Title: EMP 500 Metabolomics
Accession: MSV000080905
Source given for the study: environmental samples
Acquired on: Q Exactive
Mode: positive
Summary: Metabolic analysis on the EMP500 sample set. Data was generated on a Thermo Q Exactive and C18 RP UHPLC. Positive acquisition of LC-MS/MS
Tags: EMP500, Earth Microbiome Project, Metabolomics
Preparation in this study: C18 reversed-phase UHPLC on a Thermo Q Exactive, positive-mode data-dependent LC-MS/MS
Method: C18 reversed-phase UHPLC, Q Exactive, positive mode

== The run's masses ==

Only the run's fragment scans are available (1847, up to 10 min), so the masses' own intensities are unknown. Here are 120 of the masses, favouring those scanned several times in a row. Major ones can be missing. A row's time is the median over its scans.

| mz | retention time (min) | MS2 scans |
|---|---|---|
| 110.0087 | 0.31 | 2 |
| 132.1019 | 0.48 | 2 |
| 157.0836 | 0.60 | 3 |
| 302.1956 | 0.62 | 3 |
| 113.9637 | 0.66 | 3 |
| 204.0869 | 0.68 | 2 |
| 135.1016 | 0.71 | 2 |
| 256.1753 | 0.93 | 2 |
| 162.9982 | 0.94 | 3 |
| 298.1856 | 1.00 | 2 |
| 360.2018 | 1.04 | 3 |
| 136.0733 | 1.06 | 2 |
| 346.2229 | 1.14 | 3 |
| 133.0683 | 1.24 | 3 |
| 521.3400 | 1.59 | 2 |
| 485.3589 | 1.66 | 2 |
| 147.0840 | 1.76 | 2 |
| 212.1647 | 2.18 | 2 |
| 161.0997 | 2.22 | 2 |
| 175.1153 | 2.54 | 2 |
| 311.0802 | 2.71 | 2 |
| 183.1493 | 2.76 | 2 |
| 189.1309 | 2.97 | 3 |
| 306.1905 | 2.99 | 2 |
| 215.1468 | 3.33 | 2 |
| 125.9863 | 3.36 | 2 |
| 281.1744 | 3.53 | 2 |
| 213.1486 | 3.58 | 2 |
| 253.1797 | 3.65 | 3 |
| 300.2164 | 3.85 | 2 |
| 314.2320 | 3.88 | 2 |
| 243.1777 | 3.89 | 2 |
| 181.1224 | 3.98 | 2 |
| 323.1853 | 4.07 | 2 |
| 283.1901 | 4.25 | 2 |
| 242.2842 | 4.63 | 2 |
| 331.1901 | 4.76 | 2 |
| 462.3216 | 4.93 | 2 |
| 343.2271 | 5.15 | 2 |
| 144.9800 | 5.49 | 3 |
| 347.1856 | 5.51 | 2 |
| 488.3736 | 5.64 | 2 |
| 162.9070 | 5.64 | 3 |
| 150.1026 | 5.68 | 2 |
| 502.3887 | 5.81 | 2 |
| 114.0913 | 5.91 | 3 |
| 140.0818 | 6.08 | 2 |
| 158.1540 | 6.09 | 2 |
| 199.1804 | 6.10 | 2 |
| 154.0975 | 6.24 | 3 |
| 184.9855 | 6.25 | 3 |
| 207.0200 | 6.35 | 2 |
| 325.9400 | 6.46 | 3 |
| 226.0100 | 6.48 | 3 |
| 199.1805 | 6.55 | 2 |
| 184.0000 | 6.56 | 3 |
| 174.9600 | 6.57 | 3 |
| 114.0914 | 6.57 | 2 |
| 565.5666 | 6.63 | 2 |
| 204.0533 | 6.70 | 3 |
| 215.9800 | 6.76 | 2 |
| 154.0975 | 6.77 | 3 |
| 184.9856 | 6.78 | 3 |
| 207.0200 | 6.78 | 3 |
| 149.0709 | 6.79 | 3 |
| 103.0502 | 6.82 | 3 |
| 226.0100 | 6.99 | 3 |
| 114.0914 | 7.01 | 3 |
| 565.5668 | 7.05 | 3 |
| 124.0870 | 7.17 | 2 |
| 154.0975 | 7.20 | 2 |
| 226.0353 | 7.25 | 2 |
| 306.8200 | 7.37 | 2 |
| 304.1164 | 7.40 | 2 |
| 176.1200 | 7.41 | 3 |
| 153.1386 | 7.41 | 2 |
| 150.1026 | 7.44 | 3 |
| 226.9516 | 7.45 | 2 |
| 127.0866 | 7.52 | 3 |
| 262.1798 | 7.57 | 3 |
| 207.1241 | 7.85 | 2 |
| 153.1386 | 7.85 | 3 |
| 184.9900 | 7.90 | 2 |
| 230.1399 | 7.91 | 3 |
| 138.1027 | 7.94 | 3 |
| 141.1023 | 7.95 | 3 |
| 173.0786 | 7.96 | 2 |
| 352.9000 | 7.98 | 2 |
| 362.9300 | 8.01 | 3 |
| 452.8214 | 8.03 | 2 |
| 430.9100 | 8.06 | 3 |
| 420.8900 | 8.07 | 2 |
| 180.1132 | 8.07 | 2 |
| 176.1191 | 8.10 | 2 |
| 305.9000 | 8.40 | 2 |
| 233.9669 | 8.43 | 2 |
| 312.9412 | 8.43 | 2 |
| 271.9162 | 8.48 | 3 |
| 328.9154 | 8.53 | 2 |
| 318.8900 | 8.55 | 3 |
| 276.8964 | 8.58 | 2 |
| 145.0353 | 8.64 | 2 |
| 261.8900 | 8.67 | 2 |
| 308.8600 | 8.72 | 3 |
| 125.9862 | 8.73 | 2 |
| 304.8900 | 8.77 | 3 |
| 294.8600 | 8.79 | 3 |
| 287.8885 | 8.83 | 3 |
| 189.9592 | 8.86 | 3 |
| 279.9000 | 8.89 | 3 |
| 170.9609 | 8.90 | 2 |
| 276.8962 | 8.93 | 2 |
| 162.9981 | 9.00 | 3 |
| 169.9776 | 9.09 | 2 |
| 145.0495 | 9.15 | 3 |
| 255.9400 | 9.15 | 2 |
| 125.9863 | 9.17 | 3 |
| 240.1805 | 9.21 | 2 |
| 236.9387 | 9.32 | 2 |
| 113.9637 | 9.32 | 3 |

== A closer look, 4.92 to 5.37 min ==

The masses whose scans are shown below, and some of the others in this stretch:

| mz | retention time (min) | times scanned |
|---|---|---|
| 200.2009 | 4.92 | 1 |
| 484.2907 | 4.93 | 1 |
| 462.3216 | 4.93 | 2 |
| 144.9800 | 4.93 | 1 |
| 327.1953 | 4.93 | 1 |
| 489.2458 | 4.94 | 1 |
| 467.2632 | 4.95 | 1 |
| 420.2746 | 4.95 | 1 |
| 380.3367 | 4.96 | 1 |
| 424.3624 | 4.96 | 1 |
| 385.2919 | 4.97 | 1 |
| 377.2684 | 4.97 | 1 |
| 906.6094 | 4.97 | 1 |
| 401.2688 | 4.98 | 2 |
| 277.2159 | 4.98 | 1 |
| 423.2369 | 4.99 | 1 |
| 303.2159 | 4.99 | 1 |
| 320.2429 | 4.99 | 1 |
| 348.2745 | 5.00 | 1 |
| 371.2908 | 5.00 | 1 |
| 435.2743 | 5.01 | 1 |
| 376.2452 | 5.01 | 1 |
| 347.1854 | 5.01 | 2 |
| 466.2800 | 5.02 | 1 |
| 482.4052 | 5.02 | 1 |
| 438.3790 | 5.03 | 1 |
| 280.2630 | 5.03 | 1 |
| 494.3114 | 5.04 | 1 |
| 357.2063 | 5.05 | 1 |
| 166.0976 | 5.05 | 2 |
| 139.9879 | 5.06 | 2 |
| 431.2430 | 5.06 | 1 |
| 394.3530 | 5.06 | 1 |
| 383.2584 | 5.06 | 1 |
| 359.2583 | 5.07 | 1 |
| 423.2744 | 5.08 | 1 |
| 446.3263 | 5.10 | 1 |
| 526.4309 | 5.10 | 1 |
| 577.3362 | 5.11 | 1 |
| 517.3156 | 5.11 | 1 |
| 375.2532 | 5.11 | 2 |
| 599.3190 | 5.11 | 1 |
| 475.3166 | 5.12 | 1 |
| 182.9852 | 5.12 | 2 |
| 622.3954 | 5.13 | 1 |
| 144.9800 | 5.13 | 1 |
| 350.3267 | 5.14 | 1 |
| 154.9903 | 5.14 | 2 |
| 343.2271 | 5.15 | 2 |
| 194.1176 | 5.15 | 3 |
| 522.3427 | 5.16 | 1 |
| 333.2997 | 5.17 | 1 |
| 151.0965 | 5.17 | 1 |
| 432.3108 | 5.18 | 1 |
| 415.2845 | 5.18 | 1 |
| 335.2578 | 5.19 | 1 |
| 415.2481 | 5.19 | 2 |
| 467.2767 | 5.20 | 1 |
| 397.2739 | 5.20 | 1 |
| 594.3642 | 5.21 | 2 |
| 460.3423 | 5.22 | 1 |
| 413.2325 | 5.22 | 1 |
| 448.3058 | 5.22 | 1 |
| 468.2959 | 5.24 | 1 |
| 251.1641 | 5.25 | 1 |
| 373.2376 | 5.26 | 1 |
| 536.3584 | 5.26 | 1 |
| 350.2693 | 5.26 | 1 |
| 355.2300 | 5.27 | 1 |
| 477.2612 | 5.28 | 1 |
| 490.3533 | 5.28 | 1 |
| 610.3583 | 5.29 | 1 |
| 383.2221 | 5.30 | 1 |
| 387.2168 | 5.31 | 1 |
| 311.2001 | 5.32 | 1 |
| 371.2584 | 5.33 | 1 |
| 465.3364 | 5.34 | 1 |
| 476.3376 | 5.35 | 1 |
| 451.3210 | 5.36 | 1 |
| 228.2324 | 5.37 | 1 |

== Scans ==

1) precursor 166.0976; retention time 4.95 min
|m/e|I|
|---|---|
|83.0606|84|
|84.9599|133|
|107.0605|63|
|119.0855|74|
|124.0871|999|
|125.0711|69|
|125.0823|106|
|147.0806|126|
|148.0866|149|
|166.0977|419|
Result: C8H12N3O+; most likely C8H11N3O as [M+H]+. No structure assigned. Confidence 0.84.
Structure candidates for C8H11N3O [M+H]+, most likely first:
0.08 N-(2,4-diaminophenyl)acetamide, CC(=O)Nc1ccc(N)cc1N
0.05 CC(=O)Nc1cnc(C)nc1C (in silico)
0.03 N-(2,5-dimethylpyrimidin-4-yl)acetamide, CC(=O)Nc1nc(C)ncc1C (in silico)
0.84 something else

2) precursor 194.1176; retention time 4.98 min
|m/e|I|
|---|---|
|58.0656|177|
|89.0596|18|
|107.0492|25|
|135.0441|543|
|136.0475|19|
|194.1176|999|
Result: C11H16NO2+; most likely C11H16NO2 as [M]+. No structure assigned. Confidence 0.88.
Structure candidates for C11H16NO2 [M]+, most likely first:
0.57 (4-carboxyphenyl)methyl-trimethylazanium, C[N+](C)(C)Cc1ccc(C(=O)O)cc1
0.06 (3-carboxyphenyl)methyl-trimethylazanium, C[N+](C)(C)Cc1cccc(C(=O)O)c1
0.37 something else

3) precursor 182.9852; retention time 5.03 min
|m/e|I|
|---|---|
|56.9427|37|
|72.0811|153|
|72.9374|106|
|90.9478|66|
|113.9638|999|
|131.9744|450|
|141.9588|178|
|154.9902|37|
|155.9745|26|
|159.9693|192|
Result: Reads as inorganic or metal-containing ion. Confidence 0.80.

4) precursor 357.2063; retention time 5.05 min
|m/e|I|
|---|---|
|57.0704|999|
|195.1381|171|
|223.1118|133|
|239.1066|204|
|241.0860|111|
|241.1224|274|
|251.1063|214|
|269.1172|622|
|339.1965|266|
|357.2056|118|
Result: Composition C22H29O4+; not identified further. Confidence 1.00.

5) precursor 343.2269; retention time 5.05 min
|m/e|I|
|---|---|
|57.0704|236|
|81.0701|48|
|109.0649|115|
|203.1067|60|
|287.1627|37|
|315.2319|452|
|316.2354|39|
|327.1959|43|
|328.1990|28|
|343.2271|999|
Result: Composition C22H31O3+; not identified further. Possibly formed in the source. Confidence 0.99.

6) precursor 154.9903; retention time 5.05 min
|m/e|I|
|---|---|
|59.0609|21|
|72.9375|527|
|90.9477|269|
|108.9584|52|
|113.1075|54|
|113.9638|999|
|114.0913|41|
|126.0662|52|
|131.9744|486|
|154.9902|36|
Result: Reads as inorganic or metal-containing ion. Confidence 0.80.

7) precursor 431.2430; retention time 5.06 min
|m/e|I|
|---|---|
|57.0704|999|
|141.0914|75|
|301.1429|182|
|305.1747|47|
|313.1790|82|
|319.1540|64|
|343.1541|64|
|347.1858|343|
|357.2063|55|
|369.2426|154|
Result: Best ion formula, uncertain: C25H35O6+. Confidence 0.78.

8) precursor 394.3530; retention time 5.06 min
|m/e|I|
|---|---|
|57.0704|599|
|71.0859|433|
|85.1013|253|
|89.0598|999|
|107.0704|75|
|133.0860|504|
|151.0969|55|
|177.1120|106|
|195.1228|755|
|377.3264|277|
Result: C21H48NO5+; most likely C21H44O5 as [M+NH4]+. No structure assigned. Confidence 0.99. Class: Organooxygen compounds.

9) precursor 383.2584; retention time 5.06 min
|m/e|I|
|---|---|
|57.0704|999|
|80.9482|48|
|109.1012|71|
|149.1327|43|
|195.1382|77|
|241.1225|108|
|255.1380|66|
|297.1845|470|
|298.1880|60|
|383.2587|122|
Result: C25H35O3+; most likely C25H34O3 as [M+H]+. No structure assigned. Confidence 0.85.

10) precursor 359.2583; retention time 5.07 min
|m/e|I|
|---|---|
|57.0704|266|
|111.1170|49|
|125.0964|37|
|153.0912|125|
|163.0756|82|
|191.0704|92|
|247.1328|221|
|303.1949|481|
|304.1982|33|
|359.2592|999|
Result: C23H35O3+; most likely C23H34O3 as [M+H]+. No structure assigned. Confidence 0.99.

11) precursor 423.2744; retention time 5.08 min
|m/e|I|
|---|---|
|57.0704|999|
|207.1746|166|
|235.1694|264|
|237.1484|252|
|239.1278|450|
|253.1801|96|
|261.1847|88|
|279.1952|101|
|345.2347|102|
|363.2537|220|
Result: C24H39O6+; most likely C24H38O6 as [M+H]+. No structure assigned. Confidence 0.82.

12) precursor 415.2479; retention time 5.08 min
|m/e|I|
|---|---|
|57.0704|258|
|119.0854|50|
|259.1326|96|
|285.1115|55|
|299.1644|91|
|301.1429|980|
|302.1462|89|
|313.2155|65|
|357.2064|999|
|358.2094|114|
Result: Best ion formula, uncertain: C25H35O5+. Confidence 0.52.

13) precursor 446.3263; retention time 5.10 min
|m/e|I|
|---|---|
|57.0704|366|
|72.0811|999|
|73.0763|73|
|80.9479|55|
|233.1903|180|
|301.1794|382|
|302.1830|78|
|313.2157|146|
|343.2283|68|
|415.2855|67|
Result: Best ion formula, uncertain: C27H44NO4+. Confidence 0.69.

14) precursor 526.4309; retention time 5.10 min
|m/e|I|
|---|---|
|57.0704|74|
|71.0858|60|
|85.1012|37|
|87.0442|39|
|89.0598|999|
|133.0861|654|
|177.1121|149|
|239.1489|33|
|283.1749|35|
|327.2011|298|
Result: C27H60NO8+; most likely C27H56O8 as [M+NH4]+. No structure assigned. Confidence 0.98.
Structure candidates for C27H56O8 [M+NH4]+, most likely first:
0.19 CCCCCCCCCCCCCOCCOCCOCCOCCOCCOCCOCCO
0.10 CCCCCCCCCCCC(C)OCCOCCOCCOCCOCCOCCOCCO (in silico)
0.71 something else

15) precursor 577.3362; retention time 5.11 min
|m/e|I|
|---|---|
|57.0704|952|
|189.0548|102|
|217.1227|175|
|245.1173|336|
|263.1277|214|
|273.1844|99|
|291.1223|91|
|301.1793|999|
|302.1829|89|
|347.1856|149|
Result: C32H49O9+; most likely C32H48O9 as [M+H]+. No structure assigned. Confidence 0.86.

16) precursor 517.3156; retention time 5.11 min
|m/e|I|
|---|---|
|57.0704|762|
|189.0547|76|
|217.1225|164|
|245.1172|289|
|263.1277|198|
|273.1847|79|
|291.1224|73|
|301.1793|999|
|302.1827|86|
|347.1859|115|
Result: Best ion formula, uncertain: C30H45O7+. Another ion of the same compound would help confirm this. Confidence 0.83.

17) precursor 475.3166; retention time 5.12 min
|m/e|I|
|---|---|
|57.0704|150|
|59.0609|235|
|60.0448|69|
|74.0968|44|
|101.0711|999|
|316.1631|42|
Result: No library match. Tentative formulas, best first: C27H43N2O5+, score 0.59. Small ions: 101.0711 C4H9N2O+, 60.0448 C2H6NO+, 59.0609 C2H7N2+, 57.0704 C4H9+.

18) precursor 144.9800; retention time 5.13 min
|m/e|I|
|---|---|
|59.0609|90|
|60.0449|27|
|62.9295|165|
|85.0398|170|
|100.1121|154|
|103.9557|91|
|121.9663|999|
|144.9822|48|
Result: Reads as inorganic or metal-containing ion. This scan alone may not settle the call. Confidence 0.78.

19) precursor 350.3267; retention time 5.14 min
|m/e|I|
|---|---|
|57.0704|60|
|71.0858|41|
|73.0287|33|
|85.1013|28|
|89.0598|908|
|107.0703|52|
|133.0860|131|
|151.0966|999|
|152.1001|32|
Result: Tentatively 2-[2-(2-tridecoxyethoxy)ethoxy]ethanol, CCCCCCCCCCCCCOCCOCCOCCO or a related isomer (C19H40O4, [M+NH4]+). Confidence 0.57.

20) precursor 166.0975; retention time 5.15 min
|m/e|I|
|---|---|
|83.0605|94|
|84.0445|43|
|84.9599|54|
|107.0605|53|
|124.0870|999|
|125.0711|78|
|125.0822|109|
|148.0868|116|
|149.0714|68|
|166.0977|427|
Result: C8H12N3O+; most likely C8H11N3O as [M+H]+. No structure assigned. Confidence 0.88.
Structure candidates for C8H11N3O [M+H]+, most likely first:
0.09 N-(2,5-dimethylpyrimidin-4-yl)acetamide, CC(=O)Nc1nc(C)ncc1C (in silico)
0.04 CC(=O)Nc1cnc(C)nc1C (in silico)
0.04 CC(=O)Nc1nc(C)cnc1C (in silico)
0.83 something else

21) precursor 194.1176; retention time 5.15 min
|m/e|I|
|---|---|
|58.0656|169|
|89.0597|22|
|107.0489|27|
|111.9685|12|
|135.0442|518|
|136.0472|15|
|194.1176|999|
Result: C11H16NO2+; most likely C11H16NO2 as [M]+. No structure assigned. Confidence 0.88.
Structure candidates for C11H16NO2 [M]+, most likely first:
0.57 (4-carboxyphenyl)methyl-trimethylazanium, C[N+](C)(C)Cc1ccc(C(=O)O)cc1
0.06 (3-carboxyphenyl)methyl-trimethylazanium, C[N+](C)(C)Cc1cccc(C(=O)O)c1
0.37 something else

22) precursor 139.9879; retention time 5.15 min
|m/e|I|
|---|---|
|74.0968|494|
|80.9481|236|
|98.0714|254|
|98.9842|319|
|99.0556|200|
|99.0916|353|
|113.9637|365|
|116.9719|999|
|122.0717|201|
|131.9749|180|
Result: Reads as inorganic or metal-containing ion. This scan alone may not settle the call. Confidence 0.78.

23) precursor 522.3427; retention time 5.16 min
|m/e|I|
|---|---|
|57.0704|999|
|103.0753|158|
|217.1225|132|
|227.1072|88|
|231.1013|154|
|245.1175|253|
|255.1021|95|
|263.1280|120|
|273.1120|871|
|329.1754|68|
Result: C29H48NO7+; most likely C29H44O7 as [M+NH4]+. No structure assigned. Confidence 0.80.

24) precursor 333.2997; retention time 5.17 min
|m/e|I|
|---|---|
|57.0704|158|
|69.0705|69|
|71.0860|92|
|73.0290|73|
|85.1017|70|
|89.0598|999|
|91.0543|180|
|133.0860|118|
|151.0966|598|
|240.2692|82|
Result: Elutes with scan 19, and the two masses fit one molecule, C19H40O4, as [M+NH4]+ there and [M+H]+ here. Tentatively 2-[2-(2-tridecoxyethoxy)ethoxy]ethanol, CCCCCCCCCCCCCOCCOCCOCCO or a related isomer (C19H40O4, [M+H]+). Confidence 0.60. Class: Organooxygen compounds.

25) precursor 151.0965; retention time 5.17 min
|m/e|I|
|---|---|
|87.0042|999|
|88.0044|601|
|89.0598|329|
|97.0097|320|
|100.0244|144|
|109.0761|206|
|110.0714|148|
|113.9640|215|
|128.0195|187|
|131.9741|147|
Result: Best ion formula, uncertain: C6H15O4+. Much of the strong signal is not assigned to this ion.

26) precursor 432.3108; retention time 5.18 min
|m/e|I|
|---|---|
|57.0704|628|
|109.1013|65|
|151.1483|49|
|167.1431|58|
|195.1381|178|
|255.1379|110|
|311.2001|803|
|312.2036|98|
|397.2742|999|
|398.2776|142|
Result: C26H42NO4+; most likely C26H38O4 as [M+NH4]+. No structure assigned. Confidence 0.99.

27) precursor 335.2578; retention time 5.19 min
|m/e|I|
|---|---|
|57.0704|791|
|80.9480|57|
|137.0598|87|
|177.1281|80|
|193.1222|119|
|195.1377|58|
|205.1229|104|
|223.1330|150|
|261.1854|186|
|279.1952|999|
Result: C21H35O3+; most likely C21H34O3 as [M+H]+. No structure assigned. Confidence 0.92.
Structure candidates for C21H34O3 [M+H]+, most likely first:
0.15 C=C(C)C1=CC(OOC(C)(C)C)(C(C)(C)C)C=C(C(C)(C)C)C1=O
0.09 C=C(C)C1(OOC(C)(C)C)C=C(C(C)(C)C)C=C(C(C)(C)C)C1=O
0.76 something else

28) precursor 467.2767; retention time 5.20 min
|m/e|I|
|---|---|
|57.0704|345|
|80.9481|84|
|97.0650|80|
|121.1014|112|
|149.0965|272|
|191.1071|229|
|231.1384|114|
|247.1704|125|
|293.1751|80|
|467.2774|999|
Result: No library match. No formula scored well. Small ions: 149.0965 C10H13O+, 121.1014 C9H13+, 97.0650 C6H9O+, 57.0704 C4H9+.

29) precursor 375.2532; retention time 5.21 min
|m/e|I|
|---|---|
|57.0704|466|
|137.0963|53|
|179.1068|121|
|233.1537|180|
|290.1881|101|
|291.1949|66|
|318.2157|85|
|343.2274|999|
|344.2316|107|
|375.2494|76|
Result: C23H35O4+; most likely C23H34O4 as [M+H]+. No structure assigned. Confidence 0.93. Class: Organooxygen compounds.
Structure candidates for C23H34O4 [M+H]+, most likely first:
0.10 COC(=O)C1CCCCC1C(=O)c1cc(C(C)(C)C)c(O)c(C(C)(C)C)c1 (in silico)
0.90 something else

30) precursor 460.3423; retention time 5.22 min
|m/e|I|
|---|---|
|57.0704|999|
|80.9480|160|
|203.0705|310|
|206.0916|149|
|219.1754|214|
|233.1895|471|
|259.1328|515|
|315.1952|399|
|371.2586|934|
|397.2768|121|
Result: C28H46NO4+; most likely C28H42O4 as [M+NH4]+. No structure assigned. Confidence 0.89.

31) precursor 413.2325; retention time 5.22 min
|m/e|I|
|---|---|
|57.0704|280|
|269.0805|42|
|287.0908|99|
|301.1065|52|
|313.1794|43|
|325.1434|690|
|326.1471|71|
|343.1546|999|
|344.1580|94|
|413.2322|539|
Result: C25H33O5+; most likely C25H32O5 as [M+H]+. No structure assigned. Confidence 0.76.

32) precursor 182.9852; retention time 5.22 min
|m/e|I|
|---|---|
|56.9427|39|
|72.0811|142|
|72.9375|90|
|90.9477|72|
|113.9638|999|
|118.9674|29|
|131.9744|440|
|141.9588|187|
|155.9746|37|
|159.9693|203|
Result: Reads as inorganic or metal-containing ion. Confidence 0.80.

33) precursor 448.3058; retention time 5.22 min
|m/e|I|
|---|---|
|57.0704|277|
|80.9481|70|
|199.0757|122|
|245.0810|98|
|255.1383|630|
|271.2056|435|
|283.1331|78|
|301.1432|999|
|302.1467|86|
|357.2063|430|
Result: C26H42NO5+; most likely C26H38O5 as [M+NH4]+. No structure assigned. Much of the strong signal is not assigned to this ion.

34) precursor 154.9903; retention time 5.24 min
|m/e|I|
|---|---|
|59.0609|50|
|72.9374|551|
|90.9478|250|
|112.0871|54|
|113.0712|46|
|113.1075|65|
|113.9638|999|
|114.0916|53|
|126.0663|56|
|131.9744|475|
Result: Reads as inorganic or metal-containing ion. Confidence 0.80.

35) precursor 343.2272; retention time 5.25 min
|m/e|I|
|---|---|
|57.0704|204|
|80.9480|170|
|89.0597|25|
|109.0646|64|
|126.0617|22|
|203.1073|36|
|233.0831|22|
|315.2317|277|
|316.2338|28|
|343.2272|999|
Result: Composition C22H31O3+; not identified further. Possibly formed in the source. Confidence 0.99.

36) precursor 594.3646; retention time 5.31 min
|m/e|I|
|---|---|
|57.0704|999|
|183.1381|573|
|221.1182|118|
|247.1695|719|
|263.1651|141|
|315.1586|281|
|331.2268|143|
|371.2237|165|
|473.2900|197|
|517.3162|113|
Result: C32H52NO9+; most likely C32H48O9 as [M+NH4]+. No structure assigned. Confidence 0.87.

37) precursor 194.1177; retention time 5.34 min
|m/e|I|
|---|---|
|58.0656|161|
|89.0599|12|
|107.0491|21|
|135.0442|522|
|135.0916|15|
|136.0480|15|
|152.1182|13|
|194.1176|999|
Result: C11H16NO2+; most likely C11H16NO2 as [M]+. No structure assigned. Confidence 0.88.
Structure candidates for C11H16NO2 [M]+, most likely first:
0.57 (4-carboxyphenyl)methyl-trimethylazanium, C[N+](C)(C)Cc1ccc(C(=O)O)cc1
0.06 (3-carboxyphenyl)methyl-trimethylazanium, C[N+](C)(C)Cc1cccc(C(=O)O)c1
0.37 something else

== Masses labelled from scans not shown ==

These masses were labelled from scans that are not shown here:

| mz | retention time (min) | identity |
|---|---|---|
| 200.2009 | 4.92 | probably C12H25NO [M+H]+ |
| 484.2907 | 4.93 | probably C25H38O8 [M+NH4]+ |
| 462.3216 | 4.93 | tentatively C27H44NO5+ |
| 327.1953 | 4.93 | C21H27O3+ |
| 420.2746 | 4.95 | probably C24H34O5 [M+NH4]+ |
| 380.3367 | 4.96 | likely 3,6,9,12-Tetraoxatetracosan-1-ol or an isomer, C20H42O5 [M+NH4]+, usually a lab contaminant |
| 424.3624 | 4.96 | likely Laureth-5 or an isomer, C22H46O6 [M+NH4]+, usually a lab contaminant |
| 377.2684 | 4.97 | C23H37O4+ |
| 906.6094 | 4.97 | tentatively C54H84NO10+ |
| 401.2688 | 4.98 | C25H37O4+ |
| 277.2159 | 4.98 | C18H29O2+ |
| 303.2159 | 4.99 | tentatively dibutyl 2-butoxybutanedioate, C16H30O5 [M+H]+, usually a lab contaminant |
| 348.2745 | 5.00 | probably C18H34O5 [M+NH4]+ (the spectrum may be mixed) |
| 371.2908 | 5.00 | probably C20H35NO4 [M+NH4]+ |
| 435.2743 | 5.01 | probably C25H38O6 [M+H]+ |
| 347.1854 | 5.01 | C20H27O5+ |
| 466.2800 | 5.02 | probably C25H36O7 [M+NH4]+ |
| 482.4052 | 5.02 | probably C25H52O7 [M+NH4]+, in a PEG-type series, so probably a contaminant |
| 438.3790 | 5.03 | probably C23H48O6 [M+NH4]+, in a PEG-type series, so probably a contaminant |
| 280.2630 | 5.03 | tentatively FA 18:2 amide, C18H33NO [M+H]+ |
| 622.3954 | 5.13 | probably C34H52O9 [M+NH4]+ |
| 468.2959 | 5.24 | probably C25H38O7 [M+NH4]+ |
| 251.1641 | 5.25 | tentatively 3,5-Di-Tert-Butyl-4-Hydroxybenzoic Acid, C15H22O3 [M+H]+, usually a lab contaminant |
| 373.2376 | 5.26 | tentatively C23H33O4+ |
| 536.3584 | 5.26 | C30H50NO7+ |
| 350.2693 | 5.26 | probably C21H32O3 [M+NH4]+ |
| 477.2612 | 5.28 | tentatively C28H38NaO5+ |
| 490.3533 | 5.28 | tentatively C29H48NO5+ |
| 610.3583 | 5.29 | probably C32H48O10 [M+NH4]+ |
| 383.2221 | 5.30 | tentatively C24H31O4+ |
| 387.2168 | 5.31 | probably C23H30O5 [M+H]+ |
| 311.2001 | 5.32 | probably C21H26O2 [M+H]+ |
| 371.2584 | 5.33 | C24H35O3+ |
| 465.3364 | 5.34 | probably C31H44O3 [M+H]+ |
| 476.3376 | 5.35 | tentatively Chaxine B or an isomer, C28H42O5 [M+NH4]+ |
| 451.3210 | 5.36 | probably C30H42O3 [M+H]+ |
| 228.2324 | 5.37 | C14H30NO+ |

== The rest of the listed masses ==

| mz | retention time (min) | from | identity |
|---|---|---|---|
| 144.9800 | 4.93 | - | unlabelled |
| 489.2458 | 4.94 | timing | probably [M+Na]+ of the molecule that gives 484.2907 (C25H38O8) |
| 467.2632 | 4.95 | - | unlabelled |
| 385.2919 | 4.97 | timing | probably [M+Na]+ of the molecule that gives 380.3367 (likely 3,6,9,12-Tetraoxatetracosan-1-ol or an isomer), usually a lab contaminant |
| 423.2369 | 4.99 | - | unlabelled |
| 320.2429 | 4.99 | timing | probably [M+NH4]+ of the molecule that gives 303.2159 (tentatively dibutyl 2-butoxybutanedioate), usually a lab contaminant |
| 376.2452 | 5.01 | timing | probably [M+Na]+ of the molecule that gives 371.2908 (C20H35NO4) |
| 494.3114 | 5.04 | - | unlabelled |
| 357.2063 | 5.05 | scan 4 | C22H29O4+ |
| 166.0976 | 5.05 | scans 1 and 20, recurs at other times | probably C8H11N3O [M+H]+ (perhaps background, or a peak's tail) |
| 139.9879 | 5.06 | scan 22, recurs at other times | probably an inorganic or metal-containing ion (perhaps background, or a peak's tail) |
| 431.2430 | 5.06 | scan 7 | tentatively C25H35O6+ |
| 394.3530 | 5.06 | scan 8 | probably C21H44O5 [M+NH4]+, in a PEG-type series, so probably a contaminant |
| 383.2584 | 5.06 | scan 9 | probably C25H34O3 [M+H]+ |
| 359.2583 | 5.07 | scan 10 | probably C23H34O3 [M+H]+ |
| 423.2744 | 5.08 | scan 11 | probably C24H38O6 [M+H]+ |
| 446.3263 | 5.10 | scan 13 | tentatively C27H44NO4+ |
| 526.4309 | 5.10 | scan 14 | probably C27H56O8 [M+NH4]+, in a PEG-type series, so probably a contaminant |
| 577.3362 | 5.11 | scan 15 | probably C32H48O9 [M+H]+ |
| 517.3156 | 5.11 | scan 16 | tentatively C30H45O7+ |
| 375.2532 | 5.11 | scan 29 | probably C23H34O4 [M+H]+ |
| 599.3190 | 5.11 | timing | probably [M+Na]+ of the molecule that gives 577.3362 (C32H48O9) |
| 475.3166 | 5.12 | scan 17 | unlabelled |
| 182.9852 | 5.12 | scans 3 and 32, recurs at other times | probably an inorganic or metal-containing ion (perhaps background, or a peak's tail) |
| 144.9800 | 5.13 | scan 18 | probably an inorganic or metal-containing ion |
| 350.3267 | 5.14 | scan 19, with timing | probably [M+NH4]+ of the molecule that gives 333.2997 (tentatively 2-[2-(2-tridecoxyethoxy)ethoxy]ethanol or an isomer), usually a lab contaminant |
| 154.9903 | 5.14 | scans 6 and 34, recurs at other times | probably an inorganic or metal-containing ion (perhaps background, or a peak's tail) |
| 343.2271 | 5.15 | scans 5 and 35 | C22H31O3+ |
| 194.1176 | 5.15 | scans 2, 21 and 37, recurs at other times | probably C11H16NO2 [M]+ (perhaps background, or a peak's tail) |
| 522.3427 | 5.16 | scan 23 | probably C29H44O7 [M+NH4]+ |
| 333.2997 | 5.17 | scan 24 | tentatively 2-[2-(2-tridecoxyethoxy)ethoxy]ethanol or an isomer, C19H40O4 [M+H]+, usually a lab contaminant |
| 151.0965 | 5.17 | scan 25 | tentatively C6H15O4+ (the spectrum may be mixed) |
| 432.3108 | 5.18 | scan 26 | probably C26H38O4 [M+NH4]+ |
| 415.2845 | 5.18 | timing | probably [M+H]+ of the molecule that gives 432.3108 (C26H38O4) |
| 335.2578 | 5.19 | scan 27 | probably C21H34O3 [M+H]+ |
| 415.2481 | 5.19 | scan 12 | tentatively C25H35O5+ |
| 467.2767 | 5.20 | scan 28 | unlabelled |
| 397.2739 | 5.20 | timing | probably [M+H-H2O]+ of the molecule that gives 432.3108 (C26H38O4) |
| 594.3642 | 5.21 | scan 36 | probably C32H48O9 [M+NH4]+ |
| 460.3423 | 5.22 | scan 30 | probably C28H42O4 [M+NH4]+ |
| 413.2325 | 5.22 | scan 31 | probably C25H32O5 [M+H]+ |
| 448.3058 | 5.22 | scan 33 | probably C26H38O5 [M+NH4]+ (the spectrum may be mixed) |
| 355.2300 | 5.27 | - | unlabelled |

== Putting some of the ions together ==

- At 4.93 min, 2 masses probably come from one molecule, C25H38O8: 484.2907 [M+NH4]+ and 489.2458 [M+Na]+.
- At 4.96 min, 2 masses probably come from one molecule, likely 3,6,9,12-Tetraoxatetracosan-1-ol or an isomer (C20H42O5), usually a lab contaminant: 380.3367 [M+NH4]+ and 385.2919 [M+Na]+.
- At 4.99 min, 2 masses probably come from one molecule, tentatively dibutyl 2-butoxybutanedioate (C16H30O5), usually a lab contaminant: 303.2159 [M+H]+ and 320.2429 [M+NH4]+.
- At 5.00 min, 2 masses probably come from one molecule, C20H35NO4: 371.2908 [M+NH4]+ and 376.2452 [M+Na]+.
- At 5.11 min, 2 masses probably come from one molecule, C32H48O9: 577.3362 [M+H]+ and 599.3190 [M+Na]+.
- At 5.17 min, 2 masses probably come from one molecule, tentatively 2-[2-(2-tridecoxyethoxy)ethoxy]ethanol or an isomer (C19H40O4), usually a lab contaminant: 333.2997 [M+H]+ and 350.3267 [M+NH4]+.
- At 5.18 min, 3 masses probably come from one molecule, C26H38O4: 432.3108 [M+NH4]+, 415.2845 [M+H]+ and 397.2739 [M+H-H2O]+.